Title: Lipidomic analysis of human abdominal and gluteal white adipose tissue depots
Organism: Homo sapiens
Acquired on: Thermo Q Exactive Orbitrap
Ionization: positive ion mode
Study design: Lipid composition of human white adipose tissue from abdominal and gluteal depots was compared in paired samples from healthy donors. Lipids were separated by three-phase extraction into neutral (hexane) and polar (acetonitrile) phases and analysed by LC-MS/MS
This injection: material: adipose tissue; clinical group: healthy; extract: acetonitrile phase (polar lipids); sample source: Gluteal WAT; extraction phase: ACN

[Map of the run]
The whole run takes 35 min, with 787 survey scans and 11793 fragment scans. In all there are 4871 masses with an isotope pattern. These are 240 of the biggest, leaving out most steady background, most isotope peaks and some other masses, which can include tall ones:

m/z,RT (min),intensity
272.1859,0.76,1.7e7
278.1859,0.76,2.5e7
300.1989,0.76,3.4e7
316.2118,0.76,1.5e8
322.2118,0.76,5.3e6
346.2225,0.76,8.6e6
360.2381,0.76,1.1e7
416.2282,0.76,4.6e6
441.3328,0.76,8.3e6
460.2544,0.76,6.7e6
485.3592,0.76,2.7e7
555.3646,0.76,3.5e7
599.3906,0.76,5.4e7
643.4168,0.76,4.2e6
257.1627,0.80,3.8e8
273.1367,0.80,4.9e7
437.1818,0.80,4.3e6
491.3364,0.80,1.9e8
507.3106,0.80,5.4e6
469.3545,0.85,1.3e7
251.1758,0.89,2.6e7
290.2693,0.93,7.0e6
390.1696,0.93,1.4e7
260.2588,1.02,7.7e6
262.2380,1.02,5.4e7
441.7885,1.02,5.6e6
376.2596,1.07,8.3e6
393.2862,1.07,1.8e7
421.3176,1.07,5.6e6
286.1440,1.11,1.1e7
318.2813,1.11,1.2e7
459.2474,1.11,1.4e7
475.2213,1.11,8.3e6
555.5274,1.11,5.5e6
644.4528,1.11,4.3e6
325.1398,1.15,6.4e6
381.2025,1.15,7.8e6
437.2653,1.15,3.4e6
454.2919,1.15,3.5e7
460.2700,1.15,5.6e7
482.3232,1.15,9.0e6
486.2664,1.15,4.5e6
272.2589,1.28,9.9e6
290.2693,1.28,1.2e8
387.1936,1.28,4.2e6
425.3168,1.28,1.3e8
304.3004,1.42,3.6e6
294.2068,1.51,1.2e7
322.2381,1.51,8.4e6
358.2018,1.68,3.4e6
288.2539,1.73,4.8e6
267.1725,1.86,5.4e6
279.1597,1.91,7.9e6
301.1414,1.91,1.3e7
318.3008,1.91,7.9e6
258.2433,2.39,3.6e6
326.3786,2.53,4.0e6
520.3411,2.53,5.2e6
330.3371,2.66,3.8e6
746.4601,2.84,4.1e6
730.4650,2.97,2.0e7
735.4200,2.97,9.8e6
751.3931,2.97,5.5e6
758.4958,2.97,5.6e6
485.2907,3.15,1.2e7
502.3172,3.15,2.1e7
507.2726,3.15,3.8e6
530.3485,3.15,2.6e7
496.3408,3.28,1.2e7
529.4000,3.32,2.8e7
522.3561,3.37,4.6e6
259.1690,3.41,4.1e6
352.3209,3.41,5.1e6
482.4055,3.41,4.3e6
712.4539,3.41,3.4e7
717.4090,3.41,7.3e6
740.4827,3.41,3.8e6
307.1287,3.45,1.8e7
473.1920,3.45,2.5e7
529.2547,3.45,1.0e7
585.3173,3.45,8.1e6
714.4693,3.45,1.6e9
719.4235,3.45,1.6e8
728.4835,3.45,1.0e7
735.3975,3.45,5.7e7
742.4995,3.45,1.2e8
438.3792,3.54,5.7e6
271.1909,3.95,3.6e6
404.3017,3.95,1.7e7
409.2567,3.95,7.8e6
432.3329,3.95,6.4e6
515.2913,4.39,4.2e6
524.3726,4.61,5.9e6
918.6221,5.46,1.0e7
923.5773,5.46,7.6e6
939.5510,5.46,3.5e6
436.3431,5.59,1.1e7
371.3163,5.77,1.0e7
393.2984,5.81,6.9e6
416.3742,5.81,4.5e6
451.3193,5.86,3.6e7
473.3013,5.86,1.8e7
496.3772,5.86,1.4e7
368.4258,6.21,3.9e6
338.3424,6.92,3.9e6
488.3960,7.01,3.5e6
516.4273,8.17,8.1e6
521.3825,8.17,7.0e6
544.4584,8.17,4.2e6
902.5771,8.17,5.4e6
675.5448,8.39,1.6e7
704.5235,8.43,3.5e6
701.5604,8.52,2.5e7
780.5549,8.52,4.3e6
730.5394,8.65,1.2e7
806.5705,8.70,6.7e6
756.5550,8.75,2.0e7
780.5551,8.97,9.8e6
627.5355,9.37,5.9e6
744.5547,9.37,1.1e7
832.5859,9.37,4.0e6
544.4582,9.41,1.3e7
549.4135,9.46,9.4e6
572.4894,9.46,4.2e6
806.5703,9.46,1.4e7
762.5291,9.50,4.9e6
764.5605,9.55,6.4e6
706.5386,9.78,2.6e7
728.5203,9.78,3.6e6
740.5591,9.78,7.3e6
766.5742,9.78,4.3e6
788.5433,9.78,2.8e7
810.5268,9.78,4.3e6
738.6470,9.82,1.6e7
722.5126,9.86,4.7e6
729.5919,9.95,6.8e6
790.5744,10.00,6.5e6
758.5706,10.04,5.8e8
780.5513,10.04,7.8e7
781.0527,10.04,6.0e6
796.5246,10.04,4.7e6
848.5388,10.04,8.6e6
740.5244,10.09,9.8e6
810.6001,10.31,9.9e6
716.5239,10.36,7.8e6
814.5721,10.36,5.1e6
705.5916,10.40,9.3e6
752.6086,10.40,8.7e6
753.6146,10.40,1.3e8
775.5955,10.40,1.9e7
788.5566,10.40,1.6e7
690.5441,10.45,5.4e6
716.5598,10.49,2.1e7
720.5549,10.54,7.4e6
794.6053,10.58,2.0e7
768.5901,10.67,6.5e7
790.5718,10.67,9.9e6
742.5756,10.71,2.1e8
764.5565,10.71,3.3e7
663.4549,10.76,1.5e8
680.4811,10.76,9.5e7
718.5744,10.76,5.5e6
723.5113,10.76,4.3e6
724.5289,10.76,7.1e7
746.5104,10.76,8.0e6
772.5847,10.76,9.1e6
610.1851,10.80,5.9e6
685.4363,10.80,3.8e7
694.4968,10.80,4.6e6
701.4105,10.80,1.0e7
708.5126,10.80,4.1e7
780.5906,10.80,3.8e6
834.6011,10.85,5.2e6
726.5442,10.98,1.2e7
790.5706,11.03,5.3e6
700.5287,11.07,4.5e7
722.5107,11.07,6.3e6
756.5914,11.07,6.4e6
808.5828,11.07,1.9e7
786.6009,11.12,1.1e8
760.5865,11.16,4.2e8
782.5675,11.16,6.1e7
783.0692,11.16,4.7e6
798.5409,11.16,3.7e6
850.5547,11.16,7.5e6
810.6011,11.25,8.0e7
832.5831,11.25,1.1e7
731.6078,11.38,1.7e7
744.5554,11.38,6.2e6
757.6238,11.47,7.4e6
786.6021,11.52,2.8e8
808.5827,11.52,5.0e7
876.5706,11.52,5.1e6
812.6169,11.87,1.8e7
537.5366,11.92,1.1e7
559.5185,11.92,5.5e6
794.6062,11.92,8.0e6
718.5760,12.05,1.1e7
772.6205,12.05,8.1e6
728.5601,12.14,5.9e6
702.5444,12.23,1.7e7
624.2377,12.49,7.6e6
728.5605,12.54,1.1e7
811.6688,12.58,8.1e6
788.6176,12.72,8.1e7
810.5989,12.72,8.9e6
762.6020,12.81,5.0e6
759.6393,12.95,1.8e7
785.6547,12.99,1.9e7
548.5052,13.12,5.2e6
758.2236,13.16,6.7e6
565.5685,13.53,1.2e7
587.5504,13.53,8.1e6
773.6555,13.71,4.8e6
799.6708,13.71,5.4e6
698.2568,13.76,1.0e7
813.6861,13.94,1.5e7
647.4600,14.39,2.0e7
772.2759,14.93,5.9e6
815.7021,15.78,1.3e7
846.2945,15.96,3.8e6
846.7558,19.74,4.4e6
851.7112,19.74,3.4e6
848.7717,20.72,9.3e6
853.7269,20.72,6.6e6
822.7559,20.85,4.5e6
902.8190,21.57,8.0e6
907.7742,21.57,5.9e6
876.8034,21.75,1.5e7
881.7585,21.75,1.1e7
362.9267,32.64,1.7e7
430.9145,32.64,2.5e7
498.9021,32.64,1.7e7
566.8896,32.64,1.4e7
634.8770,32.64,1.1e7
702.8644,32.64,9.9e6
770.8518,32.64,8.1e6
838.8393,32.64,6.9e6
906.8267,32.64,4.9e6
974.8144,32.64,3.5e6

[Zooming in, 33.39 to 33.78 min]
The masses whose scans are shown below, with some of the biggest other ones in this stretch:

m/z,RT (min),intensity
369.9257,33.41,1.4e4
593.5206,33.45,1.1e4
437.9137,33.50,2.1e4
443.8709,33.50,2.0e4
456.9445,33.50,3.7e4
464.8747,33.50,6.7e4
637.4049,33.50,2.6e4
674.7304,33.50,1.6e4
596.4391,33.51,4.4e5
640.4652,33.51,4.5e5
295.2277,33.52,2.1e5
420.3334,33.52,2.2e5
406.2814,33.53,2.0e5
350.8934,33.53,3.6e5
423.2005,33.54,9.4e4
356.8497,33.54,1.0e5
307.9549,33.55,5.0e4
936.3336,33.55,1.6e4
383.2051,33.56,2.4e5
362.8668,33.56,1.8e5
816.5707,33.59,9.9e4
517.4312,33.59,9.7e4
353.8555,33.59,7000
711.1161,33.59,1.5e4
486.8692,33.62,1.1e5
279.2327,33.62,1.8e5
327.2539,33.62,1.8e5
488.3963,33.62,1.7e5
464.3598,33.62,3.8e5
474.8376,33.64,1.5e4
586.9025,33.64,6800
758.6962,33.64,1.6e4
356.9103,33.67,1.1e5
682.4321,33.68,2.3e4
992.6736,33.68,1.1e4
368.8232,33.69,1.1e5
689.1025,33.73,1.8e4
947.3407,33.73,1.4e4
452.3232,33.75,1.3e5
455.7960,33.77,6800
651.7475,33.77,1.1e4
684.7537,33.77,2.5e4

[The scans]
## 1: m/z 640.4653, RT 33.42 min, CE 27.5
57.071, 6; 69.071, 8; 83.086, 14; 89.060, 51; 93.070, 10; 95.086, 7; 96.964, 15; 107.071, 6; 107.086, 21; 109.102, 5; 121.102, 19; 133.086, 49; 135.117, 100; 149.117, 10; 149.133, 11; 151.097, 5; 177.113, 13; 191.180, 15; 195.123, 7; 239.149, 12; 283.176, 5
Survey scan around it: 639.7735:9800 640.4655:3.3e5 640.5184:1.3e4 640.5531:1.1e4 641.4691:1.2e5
Ion formula probably C32H66NO11+. The call may need more than this one scan.
Fragment ions: 57.071 C4H9+; 69.071 C5H9+; 83.086 C6H11+; 89.060 C4H9O2+; 93.070 C7H9+; 95.086 C7H11+; 107.071 C4H11O3+; 107.086 C8H11+; 109.102 C8H13+; 121.102 C9H13+; 133.086 C6H13O3+; 135.117 C10H15+; 149.117 C7H17O3+; 149.133 C11H17+; 151.097 C6H15O4+; 177.113 C8H17O4+; 191.180 C14H23+; 195.123 C8H19O5+; 239.149 C10H23O6+; 283.176 C12H27O7+

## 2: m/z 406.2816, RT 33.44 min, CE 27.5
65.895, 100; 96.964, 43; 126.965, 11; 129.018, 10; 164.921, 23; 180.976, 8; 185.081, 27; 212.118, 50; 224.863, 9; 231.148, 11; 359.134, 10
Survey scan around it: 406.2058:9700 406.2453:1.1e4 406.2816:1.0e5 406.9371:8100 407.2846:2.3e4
Ion formula C20H40NO7+; adduct and structure open. This scan alone may not settle the call. Some main peaks are unassigned, so the spectrum may be mixed.

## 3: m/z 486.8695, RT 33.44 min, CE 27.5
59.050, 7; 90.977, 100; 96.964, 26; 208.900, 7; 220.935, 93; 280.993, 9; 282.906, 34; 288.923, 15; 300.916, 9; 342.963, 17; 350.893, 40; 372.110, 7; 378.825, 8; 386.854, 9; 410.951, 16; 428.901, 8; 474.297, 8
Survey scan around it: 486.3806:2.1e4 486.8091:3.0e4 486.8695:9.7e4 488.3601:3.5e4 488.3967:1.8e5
Reads as inorganic or metal-containing ion.

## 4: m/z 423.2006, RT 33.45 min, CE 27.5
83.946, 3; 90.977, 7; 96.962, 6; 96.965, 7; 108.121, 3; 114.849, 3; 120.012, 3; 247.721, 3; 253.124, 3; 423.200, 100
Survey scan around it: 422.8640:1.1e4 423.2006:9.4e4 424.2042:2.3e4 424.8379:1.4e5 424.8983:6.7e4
Ion formula C20H32NaO8+; adduct and structure open. This ion alone may not settle the call.

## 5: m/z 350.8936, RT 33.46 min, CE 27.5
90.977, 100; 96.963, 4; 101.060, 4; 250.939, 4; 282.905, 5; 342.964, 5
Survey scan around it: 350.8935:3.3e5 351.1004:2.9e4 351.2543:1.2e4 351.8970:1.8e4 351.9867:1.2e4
Reads as inorganic or metal-containing ion.

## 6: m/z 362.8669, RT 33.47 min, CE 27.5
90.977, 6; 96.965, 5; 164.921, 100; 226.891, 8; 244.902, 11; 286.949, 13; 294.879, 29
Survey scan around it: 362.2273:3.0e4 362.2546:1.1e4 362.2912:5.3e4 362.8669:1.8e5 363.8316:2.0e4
Reads as inorganic or metal-containing ion.

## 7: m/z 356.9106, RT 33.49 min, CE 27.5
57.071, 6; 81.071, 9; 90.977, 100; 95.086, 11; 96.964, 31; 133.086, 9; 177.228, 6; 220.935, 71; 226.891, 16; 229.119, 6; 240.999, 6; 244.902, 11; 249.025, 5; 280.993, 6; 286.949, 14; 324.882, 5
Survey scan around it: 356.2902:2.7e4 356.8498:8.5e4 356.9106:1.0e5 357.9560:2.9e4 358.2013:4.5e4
Reads as inorganic or metal-containing ion. This scan alone may not settle the call. The spectrum may be mixed.

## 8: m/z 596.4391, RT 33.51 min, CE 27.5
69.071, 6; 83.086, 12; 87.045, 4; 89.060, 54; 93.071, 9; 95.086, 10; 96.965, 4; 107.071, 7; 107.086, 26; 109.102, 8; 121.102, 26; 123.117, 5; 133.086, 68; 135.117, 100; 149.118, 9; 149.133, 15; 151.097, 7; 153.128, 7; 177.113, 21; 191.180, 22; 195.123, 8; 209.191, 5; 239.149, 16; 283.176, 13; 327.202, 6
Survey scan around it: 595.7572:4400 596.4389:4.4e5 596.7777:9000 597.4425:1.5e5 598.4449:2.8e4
Ion formula probably C30H62NO10+.
Fragment ions: 69.071 C5H9+; 83.086 C6H11+; 87.045 C4H7O2+; 89.060 C4H9O2+; 93.071 C7H9+; 95.086 C7H11+; 107.071 C4H11O3+; 107.086 C8H11+; 109.102 C8H13+; 121.102 C9H13+; 123.117 C9H15+; 133.086 C6H13O3+; 135.117 C10H15+; 149.118 C7H17O3+; 149.133 C11H17+; 151.097 C6H15O4+; 153.128 C10H17O+; 177.113 C8H17O4+; 191.180 C14H23+; 195.123 C8H19O5+; 209.191 C14H25O+; 239.149 C10H23O6+; 283.176 C12H27O7+; 327.202 C14H31O8+

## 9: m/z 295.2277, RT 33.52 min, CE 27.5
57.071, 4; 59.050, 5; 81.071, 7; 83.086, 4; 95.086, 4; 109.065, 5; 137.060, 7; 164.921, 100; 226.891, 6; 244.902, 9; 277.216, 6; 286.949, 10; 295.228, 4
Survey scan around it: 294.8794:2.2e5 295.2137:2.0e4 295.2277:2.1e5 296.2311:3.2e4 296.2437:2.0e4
Ion C18H31O3+, likely [M+H]+ of C18H30O3; structure open. Some main peaks are unassigned, so the spectrum may be mixed. The spectrum may be mixed.

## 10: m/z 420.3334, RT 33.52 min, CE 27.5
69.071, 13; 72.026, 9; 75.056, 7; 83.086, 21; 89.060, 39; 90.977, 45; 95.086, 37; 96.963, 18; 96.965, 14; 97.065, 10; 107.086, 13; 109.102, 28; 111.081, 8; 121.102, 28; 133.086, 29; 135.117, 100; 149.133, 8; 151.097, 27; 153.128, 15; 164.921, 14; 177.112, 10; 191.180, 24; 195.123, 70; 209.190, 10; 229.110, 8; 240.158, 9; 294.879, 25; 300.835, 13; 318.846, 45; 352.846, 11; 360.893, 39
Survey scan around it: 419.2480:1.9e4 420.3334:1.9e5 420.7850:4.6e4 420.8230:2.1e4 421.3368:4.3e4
Ion C22H46NO6+, likely [M+NH4]+ of C22H42O6; structure open. This scan alone may not settle the call.
Fragment ions: 69.071 C5H9+; 83.086 C6H11+; 95.086 C7H11+; 97.065 C6H9O+; 107.086 C8H11+; 109.102 C8H13+; 111.081 C7H11O+; 121.102 C9H13+; 135.117 C10H15+; 149.133 C11H17+; 151.097 C6H15O4+; 153.128 C10H17O+; 191.180 C14H23+; 195.123 C8H19O5+; 209.190 C14H25O+

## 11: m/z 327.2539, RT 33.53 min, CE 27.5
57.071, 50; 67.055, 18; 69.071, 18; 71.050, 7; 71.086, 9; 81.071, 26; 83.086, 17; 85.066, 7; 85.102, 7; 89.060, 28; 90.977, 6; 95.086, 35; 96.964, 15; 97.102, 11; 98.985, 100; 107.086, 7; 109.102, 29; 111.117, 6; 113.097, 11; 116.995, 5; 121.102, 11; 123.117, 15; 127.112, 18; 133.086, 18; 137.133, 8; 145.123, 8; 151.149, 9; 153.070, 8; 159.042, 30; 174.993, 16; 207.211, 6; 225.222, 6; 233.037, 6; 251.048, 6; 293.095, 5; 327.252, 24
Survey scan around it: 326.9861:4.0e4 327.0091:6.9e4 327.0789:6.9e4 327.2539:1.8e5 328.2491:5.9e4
Ion formula probably C19H35O4+. Possibly formed in the source. The spectrum may be mixed.
Fragment ions: 57.071 C4H9+; 67.055 C5H7+; 69.071 C5H9+; 71.050 C4H7O+; 71.086 C5H11+; 81.071 C6H9+; 83.086 C6H11+; 85.066 C5H9O+; 85.102 C6H13+; 95.086 C7H11+; 97.102 C7H13+; 107.086 C8H11+; 109.102 C8H13+; 111.117 C8H15+; 113.097 C7H13O+; 121.102 C9H13+; 123.117 C9H15+; 127.112 C8H15O+; 137.133 C10H17+; 145.123 C8H17O2+; 151.149 C11H19+; 225.222 C15H29O+; 327.252 C19H35O4+ (precursor)

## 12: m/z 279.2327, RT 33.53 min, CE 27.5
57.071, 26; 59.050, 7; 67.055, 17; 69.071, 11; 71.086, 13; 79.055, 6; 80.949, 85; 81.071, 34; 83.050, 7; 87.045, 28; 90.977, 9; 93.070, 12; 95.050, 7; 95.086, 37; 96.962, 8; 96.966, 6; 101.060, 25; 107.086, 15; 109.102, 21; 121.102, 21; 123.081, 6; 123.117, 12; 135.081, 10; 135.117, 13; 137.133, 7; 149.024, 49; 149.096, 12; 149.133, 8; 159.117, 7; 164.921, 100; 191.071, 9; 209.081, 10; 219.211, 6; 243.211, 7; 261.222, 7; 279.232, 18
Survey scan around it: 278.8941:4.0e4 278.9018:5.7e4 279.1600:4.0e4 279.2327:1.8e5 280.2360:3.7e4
Ion formula probably C18H31O2+. The spectrum may be mixed.
Fragment ions: 57.071 C4H9+; 59.050 C3H7O+; 67.055 C5H7+; 69.071 C5H9+; 71.086 C5H11+; 79.055 C6H7+; 81.071 C6H9+; 83.050 C5H7O+; 87.045 C4H7O2+; 93.070 C7H9+; 95.050 C6H7O+; 95.086 C7H11+; 101.060 C5H9O2+; 107.086 C8H11+; 109.102 C8H13+; 121.102 C9H13+; 123.081 C8H11O+; 123.117 C9H15+; 135.081 C9H11O+; 135.117 C10H15+; 137.133 C10H17+; 149.096 C10H13O+; 149.133 C11H17+; 219.211 C16H27+ loss of C2H4O2; 243.211 C18H27+ loss of 2 H2O; 261.222 C18H29O+ loss of H2O; 279.232 C18H31O2+ (precursor)

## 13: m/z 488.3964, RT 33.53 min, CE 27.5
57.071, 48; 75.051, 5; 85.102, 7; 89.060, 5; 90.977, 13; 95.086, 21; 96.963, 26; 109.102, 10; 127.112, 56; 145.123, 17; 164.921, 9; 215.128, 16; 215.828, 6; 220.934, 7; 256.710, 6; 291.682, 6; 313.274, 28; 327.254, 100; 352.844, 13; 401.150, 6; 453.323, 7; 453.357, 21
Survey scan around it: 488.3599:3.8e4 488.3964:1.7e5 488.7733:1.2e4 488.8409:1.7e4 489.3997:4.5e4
Ion formula probably C27H54NO6+.
Fragment ions: 57.071 C4H9+; 85.102 C6H13+; 95.086 C7H11+; 109.102 C8H13+; 127.112 C8H15O+; 145.123 C8H17O2+; 215.128 C11H19O4+; 327.254 C19H35O4+

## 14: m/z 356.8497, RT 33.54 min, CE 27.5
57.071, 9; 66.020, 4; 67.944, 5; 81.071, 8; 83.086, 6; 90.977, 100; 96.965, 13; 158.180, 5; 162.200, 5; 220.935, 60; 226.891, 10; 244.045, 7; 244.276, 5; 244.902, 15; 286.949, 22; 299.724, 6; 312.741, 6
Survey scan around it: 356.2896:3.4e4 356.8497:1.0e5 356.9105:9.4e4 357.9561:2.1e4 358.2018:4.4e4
Reads as inorganic or metal-containing ion. The spectrum may be mixed.

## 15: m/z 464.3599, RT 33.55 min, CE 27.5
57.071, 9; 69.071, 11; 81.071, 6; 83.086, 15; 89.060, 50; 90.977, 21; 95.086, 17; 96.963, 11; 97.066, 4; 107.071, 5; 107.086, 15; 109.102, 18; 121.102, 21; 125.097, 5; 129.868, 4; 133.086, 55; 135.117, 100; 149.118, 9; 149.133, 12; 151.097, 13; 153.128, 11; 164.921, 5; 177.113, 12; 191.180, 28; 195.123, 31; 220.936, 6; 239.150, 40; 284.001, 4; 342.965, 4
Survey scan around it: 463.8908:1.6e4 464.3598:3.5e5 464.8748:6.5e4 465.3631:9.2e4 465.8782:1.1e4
Tentative formulas, best first: C24H50NO7+, score 0.63. Top candidate: [M+NH4]+ of C24H46O7. If C24H50NO7+: fragments: 239.150 C10H23O6+, 195.123 C8H19O5+, 191.180 C14H23+, 153.128 C10H17O+, 151.097 C6H15O4+, 149.133 C11H17+, 149.118 C7H17O3+, 135.117 C10H15+, 125.097 C8H13O+, 121.102 C9H13+, 109.102 C8H13+, 107.086 C8H11+, 107.071 C4H11O3+, 97.066 C6H9O+, 95.086 C7H11+, 83.086 C6H11+, 81.071 C6H9+, 69.071 C5H9+, 57.071 C4H9+.

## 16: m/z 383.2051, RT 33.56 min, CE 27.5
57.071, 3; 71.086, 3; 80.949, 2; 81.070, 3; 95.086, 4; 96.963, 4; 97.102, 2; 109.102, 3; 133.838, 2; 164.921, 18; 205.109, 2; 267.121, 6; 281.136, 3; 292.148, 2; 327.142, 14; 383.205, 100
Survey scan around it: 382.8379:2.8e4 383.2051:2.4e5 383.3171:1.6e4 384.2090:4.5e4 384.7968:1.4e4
Ion formula C18H32NaO7+; adduct and structure open.
Fragment ions: 57.071 C4H9+; 71.086 C5H11+; 81.070 C6H9+; 95.086 C7H11+; 97.102 C7H13+; 109.102 C8H13+; 205.109 C9H17O5+; 267.121 C12H20NaO5+; 327.142 C14H24NaO7+ loss of C4H8; 383.205 C18H32NaO7+ (precursor)

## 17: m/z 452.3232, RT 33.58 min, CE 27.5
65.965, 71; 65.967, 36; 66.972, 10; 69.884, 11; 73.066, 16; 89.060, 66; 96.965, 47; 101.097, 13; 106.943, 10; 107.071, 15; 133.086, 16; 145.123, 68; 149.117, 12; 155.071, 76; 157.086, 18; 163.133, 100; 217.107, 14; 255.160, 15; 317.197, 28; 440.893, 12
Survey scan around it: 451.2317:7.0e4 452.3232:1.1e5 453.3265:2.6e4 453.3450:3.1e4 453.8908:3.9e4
[M+NH4]+ of C22H42O8; best candidate, uncertain: Bis[2-(2-butoxyethoxy)ethyl] hexandioate, CCCCOCCOCCOC(=O)CCCCC(=O)OCCOCCOCCCC. This scan alone may not settle the call.
Structure candidates for C22H42O8 [M+NH4]+, most likely first: 0.67 Bis[2-(2-butoxyethoxy)ethyl] hexandioate, CCCCOCCOCCOC(=O)CCCCC(=O)OCCOCCOCCCC; 0.33 not listed
Fragment ions: 73.066 C4H9O+; 89.060 C4H9O2+; 101.097 C6H13O+; 107.071 C4H11O3+; 133.086 C6H13O3+; 145.123 C8H17O2+; 149.117 C7H17O3+; 155.071 C8H11O3+; 157.086 C8H13O3+; 163.133 C8H19O3+; 217.107 C10H17O5+

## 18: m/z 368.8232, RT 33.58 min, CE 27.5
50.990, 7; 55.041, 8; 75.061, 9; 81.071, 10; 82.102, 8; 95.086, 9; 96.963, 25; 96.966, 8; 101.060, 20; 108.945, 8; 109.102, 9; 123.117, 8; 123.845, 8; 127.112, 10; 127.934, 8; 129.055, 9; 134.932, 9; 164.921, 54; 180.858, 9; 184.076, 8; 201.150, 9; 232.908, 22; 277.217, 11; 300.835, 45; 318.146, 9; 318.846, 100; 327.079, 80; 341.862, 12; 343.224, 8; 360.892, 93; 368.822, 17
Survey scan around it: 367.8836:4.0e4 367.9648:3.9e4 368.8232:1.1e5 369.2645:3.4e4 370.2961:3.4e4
Reads as inorganic or metal-containing ion.

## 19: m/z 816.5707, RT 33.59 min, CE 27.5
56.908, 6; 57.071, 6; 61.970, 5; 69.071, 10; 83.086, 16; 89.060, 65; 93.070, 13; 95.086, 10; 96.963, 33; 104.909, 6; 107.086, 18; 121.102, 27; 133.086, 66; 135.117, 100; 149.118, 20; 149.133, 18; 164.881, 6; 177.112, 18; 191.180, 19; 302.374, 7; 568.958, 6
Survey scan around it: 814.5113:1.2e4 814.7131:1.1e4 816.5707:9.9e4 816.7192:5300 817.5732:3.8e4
Ion formula probably C40H82NO15+. The call may need more than this one scan.
Structure candidates for C40H78O15 [M+NH4]+, most likely first: 0.31 CCCCCCCC(=O)OCCOCCOCCOCCOCCOCCOCCOCCOCCOCCOCCOCCOC(=O)CCCCCCC; 0.08 CCCCCCCCCC(=O)OCCOCCOCCOCCOCCOCCOCCOCCOCCOCCOCCOCCOC(=O)CCCCC; 0.08 CCCCC(CC)C(=O)OCCOCCOCCOCCOCCOCCOCCOCCOCCOCCOCCOCCOC(=O)C(CC)CCCC; 0.06 CCCCCCCC(=O)OCCOCCOCCOCCOCCOCCOCCOCCOCCOCCOCCOCCOC(=O)C(CC)CCCC; 0.47 not listed
Fragment ions: 57.071 C4H9+; 69.071 C5H9+; 83.086 C6H11+; 89.060 C4H9O2+; 93.070 C7H9+; 95.086 C7H11+; 107.086 C8H11+; 121.102 C9H13+; 133.086 C6H13O3+; 135.117 C10H15+; 149.118 C7H17O3+; 149.133 C11H17+; 177.112 C8H17O4+; 191.180 C14H23+

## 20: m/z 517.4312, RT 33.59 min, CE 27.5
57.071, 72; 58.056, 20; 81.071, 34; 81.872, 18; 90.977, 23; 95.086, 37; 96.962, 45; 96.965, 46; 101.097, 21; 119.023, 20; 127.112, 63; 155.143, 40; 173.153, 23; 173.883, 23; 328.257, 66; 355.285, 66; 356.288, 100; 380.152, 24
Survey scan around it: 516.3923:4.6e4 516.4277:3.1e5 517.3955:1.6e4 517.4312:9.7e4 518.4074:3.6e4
Ion formula C29H58NO6+; adduct and structure open. What was isolated is the M+1 isotope of that ion.

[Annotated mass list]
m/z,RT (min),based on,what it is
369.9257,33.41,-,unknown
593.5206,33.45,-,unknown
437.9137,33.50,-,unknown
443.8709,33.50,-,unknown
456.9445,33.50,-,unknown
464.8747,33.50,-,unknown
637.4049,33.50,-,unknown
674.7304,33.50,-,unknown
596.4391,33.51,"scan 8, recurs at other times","tentatively C30H62NO10+ (perhaps background, or a peak's tail)"
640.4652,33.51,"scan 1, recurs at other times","tentatively C32H66NO11+ (perhaps background, or a peak's tail)"
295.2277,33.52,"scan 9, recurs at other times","probably C18H30O3 [M+H]+ (the spectrum may be mixed) (perhaps background, or a peak's tail)"
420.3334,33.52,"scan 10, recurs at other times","probably C22H42O6 [M+NH4]+ (perhaps background, or a peak's tail)"
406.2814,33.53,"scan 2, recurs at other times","probably C20H40NO7+ (the spectrum may be mixed) (perhaps background, or a peak's tail)"
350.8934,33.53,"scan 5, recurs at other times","probably an inorganic or metal-containing ion (perhaps background, or a peak's tail)"
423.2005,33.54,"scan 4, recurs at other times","probably C20H32NaO8+ (perhaps background, or a peak's tail)"
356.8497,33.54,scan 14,probably an inorganic or metal-containing ion
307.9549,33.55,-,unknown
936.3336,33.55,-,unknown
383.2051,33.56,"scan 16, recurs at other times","C18H32NaO7+ (perhaps background, or a peak's tail)"
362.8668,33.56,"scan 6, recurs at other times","probably an inorganic or metal-containing ion (perhaps background, or a peak's tail)"
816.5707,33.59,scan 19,tentatively C40H82NO15+
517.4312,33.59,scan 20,perhaps an isotope peak of C29H58NO6+
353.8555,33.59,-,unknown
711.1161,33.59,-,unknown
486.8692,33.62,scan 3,probably an inorganic or metal-containing ion
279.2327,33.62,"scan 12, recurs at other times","tentatively C18H31O2+ (the spectrum may be mixed) (perhaps background, or a peak's tail)"
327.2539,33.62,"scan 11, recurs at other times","tentatively C19H35O4+ (the spectrum may be mixed) (perhaps background, or a peak's tail)"
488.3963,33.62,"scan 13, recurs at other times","tentatively C27H54NO6+ (perhaps background, or a peak's tail)"
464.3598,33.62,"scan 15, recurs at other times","unknown (perhaps background, or a peak's tail)"
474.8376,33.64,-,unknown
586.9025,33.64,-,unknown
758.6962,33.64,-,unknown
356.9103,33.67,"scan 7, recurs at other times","probably an inorganic or metal-containing ion (perhaps background, or a peak's tail)"
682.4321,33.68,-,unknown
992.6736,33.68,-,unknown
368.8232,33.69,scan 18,probably an inorganic or metal-containing ion
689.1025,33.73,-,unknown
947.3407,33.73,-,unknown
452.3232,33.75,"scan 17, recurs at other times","tentatively Bis[2-(2-butoxyethoxy)ethyl] hexandioate, C22H42O8 [M+NH4]+, usually a lab contaminant (perhaps background, or a peak's tail)"
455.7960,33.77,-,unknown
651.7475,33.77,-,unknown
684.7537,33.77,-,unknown